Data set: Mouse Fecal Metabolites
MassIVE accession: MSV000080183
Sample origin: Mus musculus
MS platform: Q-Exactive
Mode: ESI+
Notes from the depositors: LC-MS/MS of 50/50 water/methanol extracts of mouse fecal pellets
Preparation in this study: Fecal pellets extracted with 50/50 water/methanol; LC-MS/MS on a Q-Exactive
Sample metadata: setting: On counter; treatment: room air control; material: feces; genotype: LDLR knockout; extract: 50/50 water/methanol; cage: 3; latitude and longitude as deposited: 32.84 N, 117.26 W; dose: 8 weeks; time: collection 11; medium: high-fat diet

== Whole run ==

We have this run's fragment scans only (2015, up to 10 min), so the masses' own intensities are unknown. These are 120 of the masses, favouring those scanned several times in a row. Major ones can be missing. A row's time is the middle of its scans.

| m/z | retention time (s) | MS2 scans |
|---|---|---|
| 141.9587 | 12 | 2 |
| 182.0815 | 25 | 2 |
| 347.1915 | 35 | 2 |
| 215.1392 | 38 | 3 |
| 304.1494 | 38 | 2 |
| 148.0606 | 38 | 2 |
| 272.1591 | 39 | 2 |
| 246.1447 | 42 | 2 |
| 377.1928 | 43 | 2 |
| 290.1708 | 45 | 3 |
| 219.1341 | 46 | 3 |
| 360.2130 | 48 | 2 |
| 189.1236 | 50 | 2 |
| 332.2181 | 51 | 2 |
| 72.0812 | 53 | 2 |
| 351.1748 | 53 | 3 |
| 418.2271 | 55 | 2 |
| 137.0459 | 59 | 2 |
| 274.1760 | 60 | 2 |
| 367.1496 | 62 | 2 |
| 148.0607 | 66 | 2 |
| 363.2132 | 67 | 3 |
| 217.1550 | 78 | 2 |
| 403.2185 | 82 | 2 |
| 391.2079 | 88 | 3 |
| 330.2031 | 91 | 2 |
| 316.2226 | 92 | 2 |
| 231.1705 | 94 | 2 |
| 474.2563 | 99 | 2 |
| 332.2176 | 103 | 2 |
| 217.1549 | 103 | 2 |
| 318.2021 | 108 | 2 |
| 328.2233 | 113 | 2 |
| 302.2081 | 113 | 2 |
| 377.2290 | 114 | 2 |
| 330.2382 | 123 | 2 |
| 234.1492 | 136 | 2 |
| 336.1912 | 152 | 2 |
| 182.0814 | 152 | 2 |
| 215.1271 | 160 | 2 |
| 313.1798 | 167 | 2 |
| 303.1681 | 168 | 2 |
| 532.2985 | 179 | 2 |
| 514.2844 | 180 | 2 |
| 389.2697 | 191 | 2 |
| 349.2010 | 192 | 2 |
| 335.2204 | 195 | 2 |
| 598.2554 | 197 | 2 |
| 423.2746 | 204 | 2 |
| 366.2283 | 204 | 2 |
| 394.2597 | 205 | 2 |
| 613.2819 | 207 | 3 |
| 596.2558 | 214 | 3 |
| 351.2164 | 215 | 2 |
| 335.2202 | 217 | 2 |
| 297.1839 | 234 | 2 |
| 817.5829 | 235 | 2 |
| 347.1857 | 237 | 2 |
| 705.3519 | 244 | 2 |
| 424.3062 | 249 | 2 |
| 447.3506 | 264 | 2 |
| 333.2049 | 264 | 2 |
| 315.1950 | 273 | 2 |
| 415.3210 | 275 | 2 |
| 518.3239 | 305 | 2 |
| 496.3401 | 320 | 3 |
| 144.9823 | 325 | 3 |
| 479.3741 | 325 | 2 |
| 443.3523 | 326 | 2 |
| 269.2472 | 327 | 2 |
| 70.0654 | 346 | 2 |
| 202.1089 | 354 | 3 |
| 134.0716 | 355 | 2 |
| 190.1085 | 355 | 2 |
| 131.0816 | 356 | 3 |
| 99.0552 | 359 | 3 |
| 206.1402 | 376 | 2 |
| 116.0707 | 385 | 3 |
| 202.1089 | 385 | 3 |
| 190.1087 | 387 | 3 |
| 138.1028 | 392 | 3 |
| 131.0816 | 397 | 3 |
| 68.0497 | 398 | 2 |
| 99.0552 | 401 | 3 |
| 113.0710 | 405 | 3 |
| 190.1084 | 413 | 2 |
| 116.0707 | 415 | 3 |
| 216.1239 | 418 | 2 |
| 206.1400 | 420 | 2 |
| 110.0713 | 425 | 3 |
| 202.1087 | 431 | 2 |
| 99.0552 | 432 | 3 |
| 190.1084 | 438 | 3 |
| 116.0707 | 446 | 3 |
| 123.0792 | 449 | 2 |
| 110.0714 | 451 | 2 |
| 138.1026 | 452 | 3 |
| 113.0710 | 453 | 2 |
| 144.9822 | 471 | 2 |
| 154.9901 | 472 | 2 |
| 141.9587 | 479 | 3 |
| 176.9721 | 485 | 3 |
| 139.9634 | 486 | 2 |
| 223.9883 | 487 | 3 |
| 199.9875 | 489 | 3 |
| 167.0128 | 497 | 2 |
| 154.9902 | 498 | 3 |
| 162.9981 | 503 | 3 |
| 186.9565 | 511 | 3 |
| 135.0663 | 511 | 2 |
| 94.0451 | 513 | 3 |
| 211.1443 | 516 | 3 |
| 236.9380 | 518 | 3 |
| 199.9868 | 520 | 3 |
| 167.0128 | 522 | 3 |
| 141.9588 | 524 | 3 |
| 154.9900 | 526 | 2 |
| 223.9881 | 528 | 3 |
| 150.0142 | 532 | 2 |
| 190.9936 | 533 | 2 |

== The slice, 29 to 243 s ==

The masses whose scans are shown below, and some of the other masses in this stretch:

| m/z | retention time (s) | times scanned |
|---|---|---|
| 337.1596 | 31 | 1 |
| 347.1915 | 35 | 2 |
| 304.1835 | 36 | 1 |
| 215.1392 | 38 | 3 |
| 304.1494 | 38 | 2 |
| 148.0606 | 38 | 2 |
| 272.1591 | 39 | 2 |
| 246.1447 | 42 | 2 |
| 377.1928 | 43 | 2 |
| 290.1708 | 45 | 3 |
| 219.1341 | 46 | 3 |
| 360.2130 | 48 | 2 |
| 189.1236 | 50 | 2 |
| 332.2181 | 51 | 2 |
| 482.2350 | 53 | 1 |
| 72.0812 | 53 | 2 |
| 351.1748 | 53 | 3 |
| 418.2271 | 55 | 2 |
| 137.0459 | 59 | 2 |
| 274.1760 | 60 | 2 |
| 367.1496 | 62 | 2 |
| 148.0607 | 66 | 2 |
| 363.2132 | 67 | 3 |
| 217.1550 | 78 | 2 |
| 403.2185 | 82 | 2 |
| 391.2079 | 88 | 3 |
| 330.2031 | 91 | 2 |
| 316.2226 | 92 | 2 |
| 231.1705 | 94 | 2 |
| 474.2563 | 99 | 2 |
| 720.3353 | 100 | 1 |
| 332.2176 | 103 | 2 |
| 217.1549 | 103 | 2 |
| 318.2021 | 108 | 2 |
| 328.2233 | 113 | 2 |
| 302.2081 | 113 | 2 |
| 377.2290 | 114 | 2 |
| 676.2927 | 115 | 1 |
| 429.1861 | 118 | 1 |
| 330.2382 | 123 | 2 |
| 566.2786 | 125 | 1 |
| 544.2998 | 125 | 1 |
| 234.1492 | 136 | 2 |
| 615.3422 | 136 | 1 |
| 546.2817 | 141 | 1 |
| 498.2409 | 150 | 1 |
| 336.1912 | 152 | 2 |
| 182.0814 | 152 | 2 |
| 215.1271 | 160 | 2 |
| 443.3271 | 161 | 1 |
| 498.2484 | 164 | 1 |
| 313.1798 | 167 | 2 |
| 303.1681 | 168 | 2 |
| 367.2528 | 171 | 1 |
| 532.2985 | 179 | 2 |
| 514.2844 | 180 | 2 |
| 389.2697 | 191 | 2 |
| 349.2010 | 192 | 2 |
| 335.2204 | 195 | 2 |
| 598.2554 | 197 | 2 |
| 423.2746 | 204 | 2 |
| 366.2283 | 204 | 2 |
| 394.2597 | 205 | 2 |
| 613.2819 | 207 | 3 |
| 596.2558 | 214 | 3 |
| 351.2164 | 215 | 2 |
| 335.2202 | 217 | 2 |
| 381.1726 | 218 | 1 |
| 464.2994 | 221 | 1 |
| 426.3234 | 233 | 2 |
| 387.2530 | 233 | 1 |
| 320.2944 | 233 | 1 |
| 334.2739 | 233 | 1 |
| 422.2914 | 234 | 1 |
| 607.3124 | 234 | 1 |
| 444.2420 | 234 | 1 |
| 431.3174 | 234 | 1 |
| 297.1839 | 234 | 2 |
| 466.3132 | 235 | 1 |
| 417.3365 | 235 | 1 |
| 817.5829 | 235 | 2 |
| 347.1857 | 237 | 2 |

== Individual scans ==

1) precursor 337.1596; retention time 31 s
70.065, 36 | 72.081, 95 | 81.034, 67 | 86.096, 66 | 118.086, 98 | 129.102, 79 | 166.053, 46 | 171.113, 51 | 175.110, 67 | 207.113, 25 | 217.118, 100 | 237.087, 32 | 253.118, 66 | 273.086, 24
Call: Ion C13H25N2O8+, likely [M+H]+ of C13H24N2O8; structure open. Class: Carboxylic acids and derivatives.
Fragment ions: 70.065: C4H8N+; 72.081: C4H10N+; 81.034: C5H5O+; 86.096: C5H12N+; 118.086: C5H12NO2+; 129.102: C6H13N2O+; 166.053: C11H6N2+•; 171.113: C8H15N2O2+; 207.113: C11H15N2O2+; 217.118: C9H17N2O4+; 237.087: C11H13N2O4+; 253.118: C12H17N2O4+

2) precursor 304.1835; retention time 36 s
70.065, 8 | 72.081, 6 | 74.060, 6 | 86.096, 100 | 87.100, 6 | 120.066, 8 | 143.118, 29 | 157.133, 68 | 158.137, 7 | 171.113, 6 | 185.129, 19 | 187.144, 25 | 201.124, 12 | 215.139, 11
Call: By mass alone: 120.066 C4H10NO3+, 86.096 C5H12N+, 74.060 C3H8NO+, 72.081 C4H10N+, 70.065 C4H8N+. Often a marker: 86.096 (leucine or isoleucine immonium); isomers are possible.

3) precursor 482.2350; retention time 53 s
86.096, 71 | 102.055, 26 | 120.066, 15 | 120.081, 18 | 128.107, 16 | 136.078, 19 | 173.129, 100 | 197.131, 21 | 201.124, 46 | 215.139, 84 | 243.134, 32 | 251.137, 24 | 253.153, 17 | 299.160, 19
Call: Ion formula probably C19H36N3O11+.
Fragment ions: 86.096: C5H12N+; 102.055: C4H8NO2+; 120.066: C4H10NO3+; 120.081: C8H10N+; 128.107: C7H14NO+; 173.129: C8H17N2O2+; 197.131: C15H17+; 201.124: C9H17N2O3+; 215.139: C10H19N2O3+; 243.134: C11H19N2O4+; 299.160: C14H23N2O5+

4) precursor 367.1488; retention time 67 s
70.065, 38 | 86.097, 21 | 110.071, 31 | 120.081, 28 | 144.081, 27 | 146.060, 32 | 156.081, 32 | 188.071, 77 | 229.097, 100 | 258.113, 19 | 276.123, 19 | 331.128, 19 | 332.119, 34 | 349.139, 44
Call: Ion C17H23N2O7+, likely [M+H]+ of C17H22N2O7; structure open.
Fragment ions: 70.065: C4H8N+; 86.097: C5H12N+; 120.081: C8H10N+; 144.081: C10H10N+; 146.060: C9H8NO+; 156.081: C11H10N+; 188.071: C11H10NO2+; 229.097: C13H13N2O2+; 258.113: C15H16NO3+; 276.123: C15H18NO4+ loss of C2H5NO3; 331.128: C17H19N2O5+ loss of 2 H2O; 349.139: C17H21N2O6+ loss of H2O

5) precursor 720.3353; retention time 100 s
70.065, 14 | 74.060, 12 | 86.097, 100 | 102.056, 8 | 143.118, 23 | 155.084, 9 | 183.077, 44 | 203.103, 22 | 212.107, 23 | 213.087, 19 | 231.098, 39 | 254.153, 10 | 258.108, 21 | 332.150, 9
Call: By mass alone: 143.118 C7H15N2O+, 86.097 C5H12N+, 74.060 C3H8NO+, 70.065 C4H8N+. Often a marker: 86.097 (leucine or isoleucine immonium); isomers are possible.

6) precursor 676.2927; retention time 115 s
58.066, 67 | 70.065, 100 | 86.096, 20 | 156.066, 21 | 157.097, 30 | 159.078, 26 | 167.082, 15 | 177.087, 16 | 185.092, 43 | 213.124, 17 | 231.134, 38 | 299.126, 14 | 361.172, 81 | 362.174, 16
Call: Ion C30H42N7O11+, likely [M+H]+ of C30H41N7O11; structure open. Class: Polypeptides.
Fragment ions: 58.066: C3H8N+; 70.065: C4H8N+; 86.096: C5H12N+; 156.066: C7H10NO3+; 157.097: C7H13N2O2+; 159.078: C9H9N3+•; 167.082: C8H11N2O2+; 185.092: C8H13N2O3+; 213.124: C10H17N2O3+; 231.134: C10H19N2O4+

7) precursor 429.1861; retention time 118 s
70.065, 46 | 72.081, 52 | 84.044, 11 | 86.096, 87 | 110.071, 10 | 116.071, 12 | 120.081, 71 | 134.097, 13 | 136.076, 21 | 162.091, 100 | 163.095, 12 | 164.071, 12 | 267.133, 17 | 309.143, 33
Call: Precursor loses C6H10O5 to 267.133. By mass alone: 134.097 C9H12N+, 120.081 C8H10N+, 116.071 C5H10NO2+, 86.096 C5H12N+, 84.044 C4H6NO+, 72.081 C4H10N+, 70.065 C4H8N+. Often a marker: 120.081 (phenylalanine immonium), 86.096 (leucine or isoleucine immonium), 70.065 (proline immonium); isomers are possible.

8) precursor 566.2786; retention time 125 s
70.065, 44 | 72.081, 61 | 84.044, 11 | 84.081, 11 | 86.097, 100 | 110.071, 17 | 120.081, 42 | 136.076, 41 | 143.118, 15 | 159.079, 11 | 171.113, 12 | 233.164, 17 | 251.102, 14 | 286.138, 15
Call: Ion formula probably C24H41N5NaO9+. This ion alone may not settle the call.
Fragment ions: 70.065: C4H8N+; 72.081: C4H10N+; 84.044: C4H6NO+; 84.081: C5H10N+; 86.097: C5H12N+; 110.071: C5H8N3+; 120.081: C8H10N+; 136.076: C8H10NO+; 143.118: C7H15N2O+; 159.079: C9H12NaO+; 233.164: C14H21N2O+

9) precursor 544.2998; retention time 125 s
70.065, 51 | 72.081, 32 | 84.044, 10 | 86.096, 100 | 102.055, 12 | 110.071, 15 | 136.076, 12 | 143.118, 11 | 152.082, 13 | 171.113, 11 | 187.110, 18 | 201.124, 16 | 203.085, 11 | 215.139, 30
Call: Ion formula probably C24H42N5O9+.
Fragment ions: 70.065: C4H8N+; 72.081: C4H10N+; 84.044: C4H6NO+; 86.096: C5H12N+; 102.055: C4H8NO2+; 110.071: C5H8N3+; 136.076: C8H10NO+; 143.118: C7H15N2O+; 152.082: C7H10N3O+; 171.113: C8H15N2O2+; 187.110: C11H13N3+•; 201.124: C9H17N2O3+; 203.085: C16H11+; 215.139: C10H19N2O3+

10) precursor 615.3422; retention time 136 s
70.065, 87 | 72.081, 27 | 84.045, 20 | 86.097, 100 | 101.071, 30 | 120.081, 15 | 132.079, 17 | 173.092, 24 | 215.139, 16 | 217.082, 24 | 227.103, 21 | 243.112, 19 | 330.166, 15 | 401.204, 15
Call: By mass alone: 120.081 C8H10N+, 101.071 C4H9N2O+, 86.097 C5H12N+, 84.045 C4H6NO+, 72.081 C4H10N+, 70.065 C4H8N+. Often a marker: 86.097 (leucine or isoleucine immonium), 84.045 (glutamate or glutamine fragment), 70.065 (proline immonium); isomers are possible.

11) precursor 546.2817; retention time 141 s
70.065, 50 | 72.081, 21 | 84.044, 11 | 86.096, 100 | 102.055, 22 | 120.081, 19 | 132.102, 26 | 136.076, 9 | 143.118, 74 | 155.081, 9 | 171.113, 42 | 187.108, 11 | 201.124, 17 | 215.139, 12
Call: Ion C23H40N5O10+, likely [M+H]+ of C23H39N5O10; structure open.
Fragment ions: 70.065: C4H8N+; 72.081: C4H10N+; 84.044: C4H6NO+; 86.096: C5H12N+; 102.055: C4H8NO2+; 120.081: C8H10N+; 132.102: C6H14NO2+; 136.076: C8H10NO+; 143.118: C7H15N2O+; 155.081: C7H11N2O2+; 171.113: C8H15N2O2+; 187.108: C8H15N2O3+; 201.124: C9H17N2O3+; 215.139: C10H19N2O3+

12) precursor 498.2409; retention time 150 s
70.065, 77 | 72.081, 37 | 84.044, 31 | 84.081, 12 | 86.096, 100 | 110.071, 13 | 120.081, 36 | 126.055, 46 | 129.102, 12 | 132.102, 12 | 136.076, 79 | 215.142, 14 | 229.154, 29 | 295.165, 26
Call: By mass alone: 120.081 C8H10N+, 86.096 C5H12N+, 84.081 C5H10N+, 84.044 C4H6NO+, 72.081 C4H10N+, 70.065 C4H8N+. Often a marker: 120.081 (phenylalanine immonium), 86.096 (leucine or isoleucine immonium), 84.044 (glutamate or glutamine fragment); isomers are possible.

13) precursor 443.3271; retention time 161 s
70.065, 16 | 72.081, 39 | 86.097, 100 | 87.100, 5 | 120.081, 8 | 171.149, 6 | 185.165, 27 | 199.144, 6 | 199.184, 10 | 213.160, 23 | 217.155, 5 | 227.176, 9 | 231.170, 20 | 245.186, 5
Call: By mass alone: 120.081 C8H10N+, 86.097 C5H12N+, 72.081 C4H10N+, 70.065 C4H8N+. Often a marker: 86.097 (leucine or isoleucine immonium), 70.065 (proline immonium); isomers are possible. Formula candidates: C27H43N2O3+, score 0.31.

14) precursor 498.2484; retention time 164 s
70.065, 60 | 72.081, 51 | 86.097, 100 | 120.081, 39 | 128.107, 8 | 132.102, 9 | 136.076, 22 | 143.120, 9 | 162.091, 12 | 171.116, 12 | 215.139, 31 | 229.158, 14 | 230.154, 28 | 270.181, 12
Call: By mass alone: 120.081 C8H10N+, 86.097 C5H12N+, 72.081 C4H10N+, 70.065 C4H8N+. Often a marker: 120.081 (phenylalanine immonium), 86.097 (leucine or isoleucine immonium), 70.065 (proline immonium); isomers are possible.

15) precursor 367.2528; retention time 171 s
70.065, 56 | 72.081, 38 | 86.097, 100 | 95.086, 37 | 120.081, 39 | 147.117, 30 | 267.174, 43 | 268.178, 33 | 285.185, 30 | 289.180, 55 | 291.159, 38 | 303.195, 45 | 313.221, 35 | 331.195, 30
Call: Precursor loses 3 H2O to 313.221. By mass alone: 147.117 C11H15+, 120.081 C8H10N+, 95.086 C7H11+, 86.097 C5H12N+, 72.081 C4H10N+, 70.065 C4H8N+. Often a marker: 120.081 (phenylalanine immonium), 86.097 (leucine or isoleucine immonium), 70.065 (proline immonium); isomers are possible.

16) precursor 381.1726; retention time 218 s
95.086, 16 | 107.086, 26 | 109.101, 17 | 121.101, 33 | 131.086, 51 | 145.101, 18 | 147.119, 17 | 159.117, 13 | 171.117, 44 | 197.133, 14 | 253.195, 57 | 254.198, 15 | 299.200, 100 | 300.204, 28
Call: By mass alone: 171.117 C13H15+, 159.117 C12H15+, 145.101 C11H13+, 131.086 C10H11+, 121.101 C9H13+, 109.101 C8H13+, 107.086 C8H11+, 95.086 C7H11+.

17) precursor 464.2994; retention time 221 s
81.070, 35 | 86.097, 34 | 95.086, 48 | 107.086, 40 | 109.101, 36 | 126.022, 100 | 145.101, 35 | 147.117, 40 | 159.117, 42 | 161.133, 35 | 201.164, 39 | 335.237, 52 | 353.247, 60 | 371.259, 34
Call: Ion C26H42NO6+, likely [M+H]+ of C26H41NO6; structure open. Class: Steroids and steroid derivatives. This scan alone may not settle the call.
Fragment ions: 81.070: C6H9+; 86.097: C5H12N+; 95.086: C7H11+; 107.086: C8H11+; 109.101: C8H13+; 145.101: C11H13+; 147.117: C11H15+; 159.117: C12H15+; 161.133: C12H17+; 201.164: C15H21+; 335.237: C24H31O+; 353.247: C24H33O2+; 371.259: C24H35O3+ loss of C2H7NO3
Structure candidates for C26H41NO6 [M+H]+, most likely first: CC(CCC(=O)NCC(=O)O)C1CCC2C3C(O)CC4CC(O)CCC4(C)C3CC(=O)C12C (in silico), p=10%; none of these, p=90%

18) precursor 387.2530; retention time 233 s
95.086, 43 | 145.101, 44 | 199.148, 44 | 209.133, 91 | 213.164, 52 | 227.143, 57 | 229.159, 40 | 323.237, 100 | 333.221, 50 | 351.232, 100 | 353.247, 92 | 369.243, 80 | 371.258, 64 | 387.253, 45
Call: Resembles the [M+H-2H2O]+ spectrum of 3-alpha-7-beta-12-keto (CC(CCC(=O)O)C1CCC2C3C(O)CC4CC(O)CCC4(C)C3CC(=O)C12C, m/z 371.2581); the precursor differs by +O. Ion formula C24H35O4+. The formula is firmer than the structure.
Fragment ions: 95.086: C7H11+; 145.101: C11H13+; 199.148: C15H19+; 209.133: C16H17+; 213.164: C16H21+; 227.143: C16H19O+; 229.159: C16H21O+; 323.237: C23H31O+ loss of CH2O2 + H2O; 333.221: C24H29O+ loss of 3 H2O; 351.232: C24H31O2+ loss of 2 H2O; 369.243: C24H33O3+ loss of H2O; 387.253: precursor

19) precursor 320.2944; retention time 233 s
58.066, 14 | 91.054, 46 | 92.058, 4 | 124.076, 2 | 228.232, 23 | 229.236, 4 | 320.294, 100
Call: Ion C21H38NO+, likely [M]+ of C21H38NO; structure open. Class: Benzene and substituted derivatives.
Fragment ions: 58.066: C3H8N+; 91.054: C7H7+; 124.076: C7H10NO+; 228.232: C14H30NO+ loss of C7H8; 320.294: precursor
Structure candidates for C21H38NO [M]+, most likely first: benzyl-(12-hydroxydodecyl)-dimethylazanium, C[N+](C)(CCCCCCCCCCCCO)Cc1ccccc1, p=49%; benzyl-(11-hydroxydodecyl)-dimethylazanium, CC(O)CCCCCCCCCC[N+](C)(C)Cc1ccccc1, p=8%; benzyl-(2-hydroxydodecyl)-dimethylazanium, CCCCCCCCCCC(O)C[N+](C)(C)Cc1ccccc1, p=5%; none of these, p=38%

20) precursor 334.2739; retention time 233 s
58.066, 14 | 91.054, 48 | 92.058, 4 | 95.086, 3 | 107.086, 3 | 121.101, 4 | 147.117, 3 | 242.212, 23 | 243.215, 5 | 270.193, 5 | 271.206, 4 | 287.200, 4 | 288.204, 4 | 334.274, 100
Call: Ion C21H36NO2+, likely [M]+ of C21H36NO2; structure open. Class: Benzene and substituted derivatives.
Fragment ions: 58.066: C3H8N+; 91.054: C7H7+; 95.086: C7H11+; 107.086: C8H11+; 121.101: C9H13+; 147.117: C11H15+; 242.212: C14H28NO2+ loss of C7H8; 271.206: C19H27O+; 334.274: precursor
Structure candidates for C21H36NO2 [M]+, most likely first: C[N+](C)(CCCCCCCCCCCC(=O)O)Cc1ccccc1 (in silico), p=22%; none of these, p=78%

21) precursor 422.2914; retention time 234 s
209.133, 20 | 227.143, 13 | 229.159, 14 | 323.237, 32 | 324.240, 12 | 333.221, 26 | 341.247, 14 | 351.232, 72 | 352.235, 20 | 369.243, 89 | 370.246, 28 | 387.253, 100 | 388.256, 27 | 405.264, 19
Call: Tentatively 3a-7,12-diketo-cholanic-acid, CC(CCC(=O)O)C1CCC2C3C(=O)CC4CC(O)CCC4(C)C3CC(=O)C12C or a related isomer (C24H36O5, [M+NH4]+). Class: Steroids and steroid derivatives.
Fragment ions: 209.133: C16H17+; 227.143: C16H19O+; 229.159: C16H21O+; 323.237: C23H31O+; 333.221: C24H29O+; 341.247: C23H33O2+; 351.232: C24H31O2+; 369.243: C24H33O3+ loss of 2 H2O + NH3; 387.253: C24H35O4+ loss of H2O + NH3; 405.264: C24H37O5+ loss of NH3
Structure candidates for C24H36O5 [M+NH4]+, most likely first: 3a-7,12-diketo-cholanic-acid, CC(CCC(=O)O)C1CCC2C3C(=O)CC4CC(O)CCC4(C)C3CC(=O)C12C, p=34%; 3alpha-Hydroxy-1,7-dioxo-5beta-cholan-24-oic Acid, CC(CCC(=O)O)C1CCC2C3C(=O)CC4CC(O)CC(=O)C4(C)C3CCC12C, p=5%; CC(CCC(=O)O)C1CCC2C3CC(=O)C4CC(=O)CCC4(C)C3CC(O)C12C, p=3%; none of these, p=58%

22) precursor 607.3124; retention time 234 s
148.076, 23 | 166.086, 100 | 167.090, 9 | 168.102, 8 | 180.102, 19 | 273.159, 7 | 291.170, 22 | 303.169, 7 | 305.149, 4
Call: The ion is C33H43N4O7+. Class: Tetrapyrroles and derivatives.
Fragment ions: 148.076: C9H10NO+; 166.086: C9H12NO2+; 168.102: C9H14NO2+; 180.102: C10H14NO2+; 273.159: C16H21N2O2+; 291.170: C16H23N2O3+; 303.169: C17H23N2O3+; 305.149: C16H21N2O4+

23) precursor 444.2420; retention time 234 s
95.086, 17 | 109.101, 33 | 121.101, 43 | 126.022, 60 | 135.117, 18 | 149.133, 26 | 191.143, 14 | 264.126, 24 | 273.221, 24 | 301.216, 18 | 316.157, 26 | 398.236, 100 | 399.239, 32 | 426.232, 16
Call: Ion C22H38NO6S+, likely [M+H]+ of C22H37NO6S; structure open. Class: Prenol lipids.
Fragment ions: 95.086: C7H11+; 109.101: C8H13+; 121.101: C9H13+; 126.022: C2H8NO3S+; 135.117: C10H15+; 149.133: C11H17+; 191.143: C13H19O+; 264.126: C11H22NO4S+; 273.221: C19H29O+; 301.216: C20H29O2+; 316.157: C15H26NO4S+; 398.236: C21H36NO4S+ loss of CH2O2; 426.232: C22H36NO5S+ loss of H2O

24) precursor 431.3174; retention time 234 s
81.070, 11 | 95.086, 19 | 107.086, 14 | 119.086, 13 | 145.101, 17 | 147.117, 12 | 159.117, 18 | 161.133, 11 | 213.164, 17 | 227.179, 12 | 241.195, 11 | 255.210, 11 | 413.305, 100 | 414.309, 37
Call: The ion is C27H43O4+. Class: Steroids and steroid derivatives.
Fragment ions: 81.070: C6H9+; 95.086: C7H11+; 107.086: C8H11+; 119.086: C9H11+; 145.101: C11H13+; 147.117: C11H15+; 159.117: C12H15+; 161.133: C12H17+; 213.164: C16H21+; 227.179: C17H23+; 241.195: C18H25+; 255.210: C19H27+; 413.305: C27H41O3+ loss of H2O

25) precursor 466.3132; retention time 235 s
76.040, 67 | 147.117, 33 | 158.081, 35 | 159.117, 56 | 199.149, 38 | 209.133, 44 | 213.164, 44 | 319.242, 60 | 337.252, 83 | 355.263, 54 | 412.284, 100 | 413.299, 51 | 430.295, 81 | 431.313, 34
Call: [M+H]+ of C26H43NO6. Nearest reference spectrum glycocholic acid, CC(CCC(=O)NCC(=O)O)C1CCC2C3C(O)CC4CC(O)CCC4(C)C3CC(O)C12C; the fit is partial, so an isomer is as likely. Compound class: Lipids and lipid-like molecules / Steroids and steroid derivatives.
Fragment ions: 76.040: C2H6NO2+; 147.117: C11H15+; 158.081: C7H12NO3+; 159.117: C12H15+; 199.149: C15H19+; 209.133: C16H17+; 213.164: C16H21+; 319.242: C24H31+; 337.252: C24H33O+; 355.263: C24H35O2+; 412.284: C26H38NO3+ loss of 3 H2O; 430.295: C26H40NO4+ loss of 2 H2O

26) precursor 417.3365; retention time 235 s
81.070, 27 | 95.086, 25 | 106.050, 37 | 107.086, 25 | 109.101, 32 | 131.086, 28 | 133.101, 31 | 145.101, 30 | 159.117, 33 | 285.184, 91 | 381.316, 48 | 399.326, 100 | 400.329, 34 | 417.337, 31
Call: The ion is C27H45O3+.
Fragment ions: 81.070: C6H9+; 95.086: C7H11+; 107.086: C8H11+; 109.101: C8H13+; 131.086: C10H11+; 133.101: C10H13+; 145.101: C11H13+; 159.117: C12H15+; 381.316: C27H41O+ loss of 2 H2O; 399.326: C27H43O2+ loss of H2O; 417.337: precursor

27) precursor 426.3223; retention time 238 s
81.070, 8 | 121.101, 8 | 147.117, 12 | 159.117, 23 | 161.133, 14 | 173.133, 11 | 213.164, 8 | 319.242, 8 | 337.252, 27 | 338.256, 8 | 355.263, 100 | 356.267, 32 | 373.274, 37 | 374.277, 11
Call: cholic acid, CC(CCC(=O)O)C1CCC2C3C(O)CC4CC(O)CCC4(C)C3CC(O)C12C or a close isomer (C24H40O5, [M+NH4]+). Class: Steroids and steroid derivatives.
Fragment ions: 81.070: C6H9+; 121.101: C9H13+; 147.117: C11H15+; 159.117: C12H15+; 161.133: C12H17+; 173.133: C13H17+; 213.164: C16H21+; 337.252: C24H33O+; 355.263: C24H35O2+; 373.274: C24H37O3+ loss of 2 H2O + NH3
Structure candidates for C24H40O5 [M+NH4]+, most likely first: cholic acid, CC(CCC(=O)O)C1CCC2C3C(O)CC4CC(O)CCC4(C)C3CC(O)C12C, p=45%; Muricholic acid, CC(CCC(=O)O)C1CCC2C3C(O)C(O)C4CC(O)CCC4(C)C3CCC12C, p=10%; CC(CCC(=O)O)C1C(O)CC2C3C(O)CC4CCCCC4(C)C3CC(O)C21C, p=7%; CC(CCC(=O)O)C1CC(O)C2C3CCC4CC(O)CCC4(C)C3C(O)CC12C, p=5%; 1,3,12-Trihydroxycholan-24-oic acid, CC(CCC(=O)O)C1CCC2C3CCC4CC(O)CC(O)C4(C)C3CC(O)C12C, p=4%; none of these, p=29%

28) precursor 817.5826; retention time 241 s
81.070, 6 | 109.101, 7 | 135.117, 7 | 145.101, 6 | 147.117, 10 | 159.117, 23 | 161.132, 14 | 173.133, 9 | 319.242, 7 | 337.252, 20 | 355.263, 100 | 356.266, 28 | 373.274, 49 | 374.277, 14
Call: Elutes with scan 27, and the two masses fit one molecule, C24H40O5, as [M+NH4]+ there and [2M+H]+ here. That would make the ion C48H81O10+.
Fragment ions: 81.070: C6H9+; 109.101: C8H13+; 135.117: C10H15+; 145.101: C11H13+; 147.117: C11H15+; 159.117: C12H15+; 161.132: C12H17+; 173.133: C13H17+; 319.242: C24H31+; 337.252: C24H33O+; 355.263: C24H35O2+; 373.274: C24H37O3+

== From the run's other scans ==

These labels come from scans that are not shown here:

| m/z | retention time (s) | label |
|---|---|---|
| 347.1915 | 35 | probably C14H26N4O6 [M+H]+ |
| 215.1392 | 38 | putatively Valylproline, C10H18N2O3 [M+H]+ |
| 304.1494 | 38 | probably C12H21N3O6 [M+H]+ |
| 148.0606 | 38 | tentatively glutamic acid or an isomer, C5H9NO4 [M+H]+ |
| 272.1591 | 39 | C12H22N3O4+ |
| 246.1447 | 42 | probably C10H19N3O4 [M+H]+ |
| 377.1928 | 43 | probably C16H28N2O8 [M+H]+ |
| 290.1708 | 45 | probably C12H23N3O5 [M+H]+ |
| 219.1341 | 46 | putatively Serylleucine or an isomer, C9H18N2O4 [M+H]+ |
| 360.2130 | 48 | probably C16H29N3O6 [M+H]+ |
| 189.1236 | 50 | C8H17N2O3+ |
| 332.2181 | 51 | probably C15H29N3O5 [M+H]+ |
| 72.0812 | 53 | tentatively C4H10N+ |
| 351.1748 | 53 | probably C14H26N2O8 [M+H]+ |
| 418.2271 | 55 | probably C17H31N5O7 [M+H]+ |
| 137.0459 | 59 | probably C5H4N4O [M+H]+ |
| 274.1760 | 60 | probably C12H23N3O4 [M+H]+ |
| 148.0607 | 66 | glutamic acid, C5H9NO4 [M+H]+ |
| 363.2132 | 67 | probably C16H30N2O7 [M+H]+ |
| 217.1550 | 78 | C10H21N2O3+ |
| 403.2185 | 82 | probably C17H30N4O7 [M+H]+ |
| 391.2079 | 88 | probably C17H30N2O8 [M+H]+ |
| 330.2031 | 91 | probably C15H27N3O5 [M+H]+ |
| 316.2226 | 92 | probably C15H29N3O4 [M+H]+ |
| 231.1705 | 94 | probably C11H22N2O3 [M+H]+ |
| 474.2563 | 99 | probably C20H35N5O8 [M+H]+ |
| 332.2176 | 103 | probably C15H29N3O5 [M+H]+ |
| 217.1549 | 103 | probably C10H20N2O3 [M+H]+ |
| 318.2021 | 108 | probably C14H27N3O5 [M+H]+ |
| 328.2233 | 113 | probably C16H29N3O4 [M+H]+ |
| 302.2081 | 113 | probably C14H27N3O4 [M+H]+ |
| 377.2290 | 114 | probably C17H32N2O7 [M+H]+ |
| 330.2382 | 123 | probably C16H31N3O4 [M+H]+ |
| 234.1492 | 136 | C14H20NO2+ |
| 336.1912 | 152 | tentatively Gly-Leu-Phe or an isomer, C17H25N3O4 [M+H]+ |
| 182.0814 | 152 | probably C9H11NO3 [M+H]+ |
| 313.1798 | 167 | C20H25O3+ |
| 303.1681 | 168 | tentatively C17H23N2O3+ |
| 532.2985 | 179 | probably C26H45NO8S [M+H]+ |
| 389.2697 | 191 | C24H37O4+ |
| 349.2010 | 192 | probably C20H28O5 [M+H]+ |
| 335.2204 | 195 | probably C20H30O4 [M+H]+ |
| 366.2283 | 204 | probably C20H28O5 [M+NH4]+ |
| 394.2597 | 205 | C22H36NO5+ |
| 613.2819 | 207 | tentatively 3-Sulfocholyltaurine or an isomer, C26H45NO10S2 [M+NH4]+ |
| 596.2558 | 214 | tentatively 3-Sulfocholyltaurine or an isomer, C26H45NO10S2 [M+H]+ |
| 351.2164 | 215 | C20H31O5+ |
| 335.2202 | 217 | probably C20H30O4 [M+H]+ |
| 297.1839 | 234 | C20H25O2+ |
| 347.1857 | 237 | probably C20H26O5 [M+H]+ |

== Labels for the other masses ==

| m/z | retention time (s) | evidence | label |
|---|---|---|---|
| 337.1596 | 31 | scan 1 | probably C13H24N2O8 [M+H]+ |
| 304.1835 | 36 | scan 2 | unassigned |
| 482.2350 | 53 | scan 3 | tentatively C19H36N3O11+ |
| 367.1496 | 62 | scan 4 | probably C17H22N2O7 [M+H]+ |
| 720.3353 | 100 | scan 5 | unassigned |
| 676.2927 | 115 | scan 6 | probably C30H41N7O11 [M+H]+ |
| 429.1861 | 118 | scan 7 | unassigned |
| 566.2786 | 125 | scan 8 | tentatively C24H41N5NaO9+ |
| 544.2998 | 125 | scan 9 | tentatively C24H42N5O9+ |
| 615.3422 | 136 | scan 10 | unassigned |
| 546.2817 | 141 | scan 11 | probably C23H39N5O10 [M+H]+ |
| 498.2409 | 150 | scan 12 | unassigned |
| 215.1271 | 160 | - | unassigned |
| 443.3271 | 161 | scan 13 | unassigned |
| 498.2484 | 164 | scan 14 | unassigned |
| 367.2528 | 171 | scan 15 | unassigned |
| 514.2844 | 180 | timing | probably [M+H-H2O]+ of the molecule that gives 532.2985 (C26H45NO8S) |
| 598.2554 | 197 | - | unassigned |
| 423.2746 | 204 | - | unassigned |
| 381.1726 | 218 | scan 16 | unassigned |
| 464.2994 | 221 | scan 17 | probably C26H41NO6 [M+H]+ |
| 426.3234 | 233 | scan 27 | cholic acid or an isomer, C24H40O5 [M+NH4]+ |
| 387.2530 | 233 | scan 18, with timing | probably [M+H-H2O]+ of the molecule that gives 422.2914 (tentatively 3a-7,12-diketo-cholanic-acid or an isomer) |
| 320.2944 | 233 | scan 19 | probably C21H38NO [M]+ |
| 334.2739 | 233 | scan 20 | probably C21H36NO2 [M]+ |
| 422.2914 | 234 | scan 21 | tentatively 3a-7,12-diketo-cholanic-acid or an isomer, C24H36O5 [M+NH4]+ |
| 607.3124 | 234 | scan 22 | C33H43N4O7+ |
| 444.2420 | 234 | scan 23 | probably C22H37NO6S [M+H]+ |
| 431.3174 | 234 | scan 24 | C27H43O4+ |
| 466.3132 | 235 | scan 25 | tentatively glycocholic acid or an isomer, C26H43NO6 [M+H]+ |
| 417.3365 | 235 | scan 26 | C27H45O3+ |
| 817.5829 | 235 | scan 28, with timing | probably [2M+H]+ of the molecule that gives 426.3234 (cholic acid or an isomer) |

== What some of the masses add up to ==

- At 179 s, 2 masses probably come from one molecule, C26H45NO8S: 532.2985 [M+H]+ and 514.2844 [M+H-H2O]+.
- At 233 s, 2 masses probably come from one molecule, cholic acid or an isomer (C24H40O5): 426.3234 [M+NH4]+ and 817.5829 [2M+H]+.
- At 234 s, 2 masses probably come from one molecule, tentatively 3a-7,12-diketo-cholanic-acid or an isomer (C24H36O5): 422.2914 [M+NH4]+ and 387.2530 [M+H-H2O]+.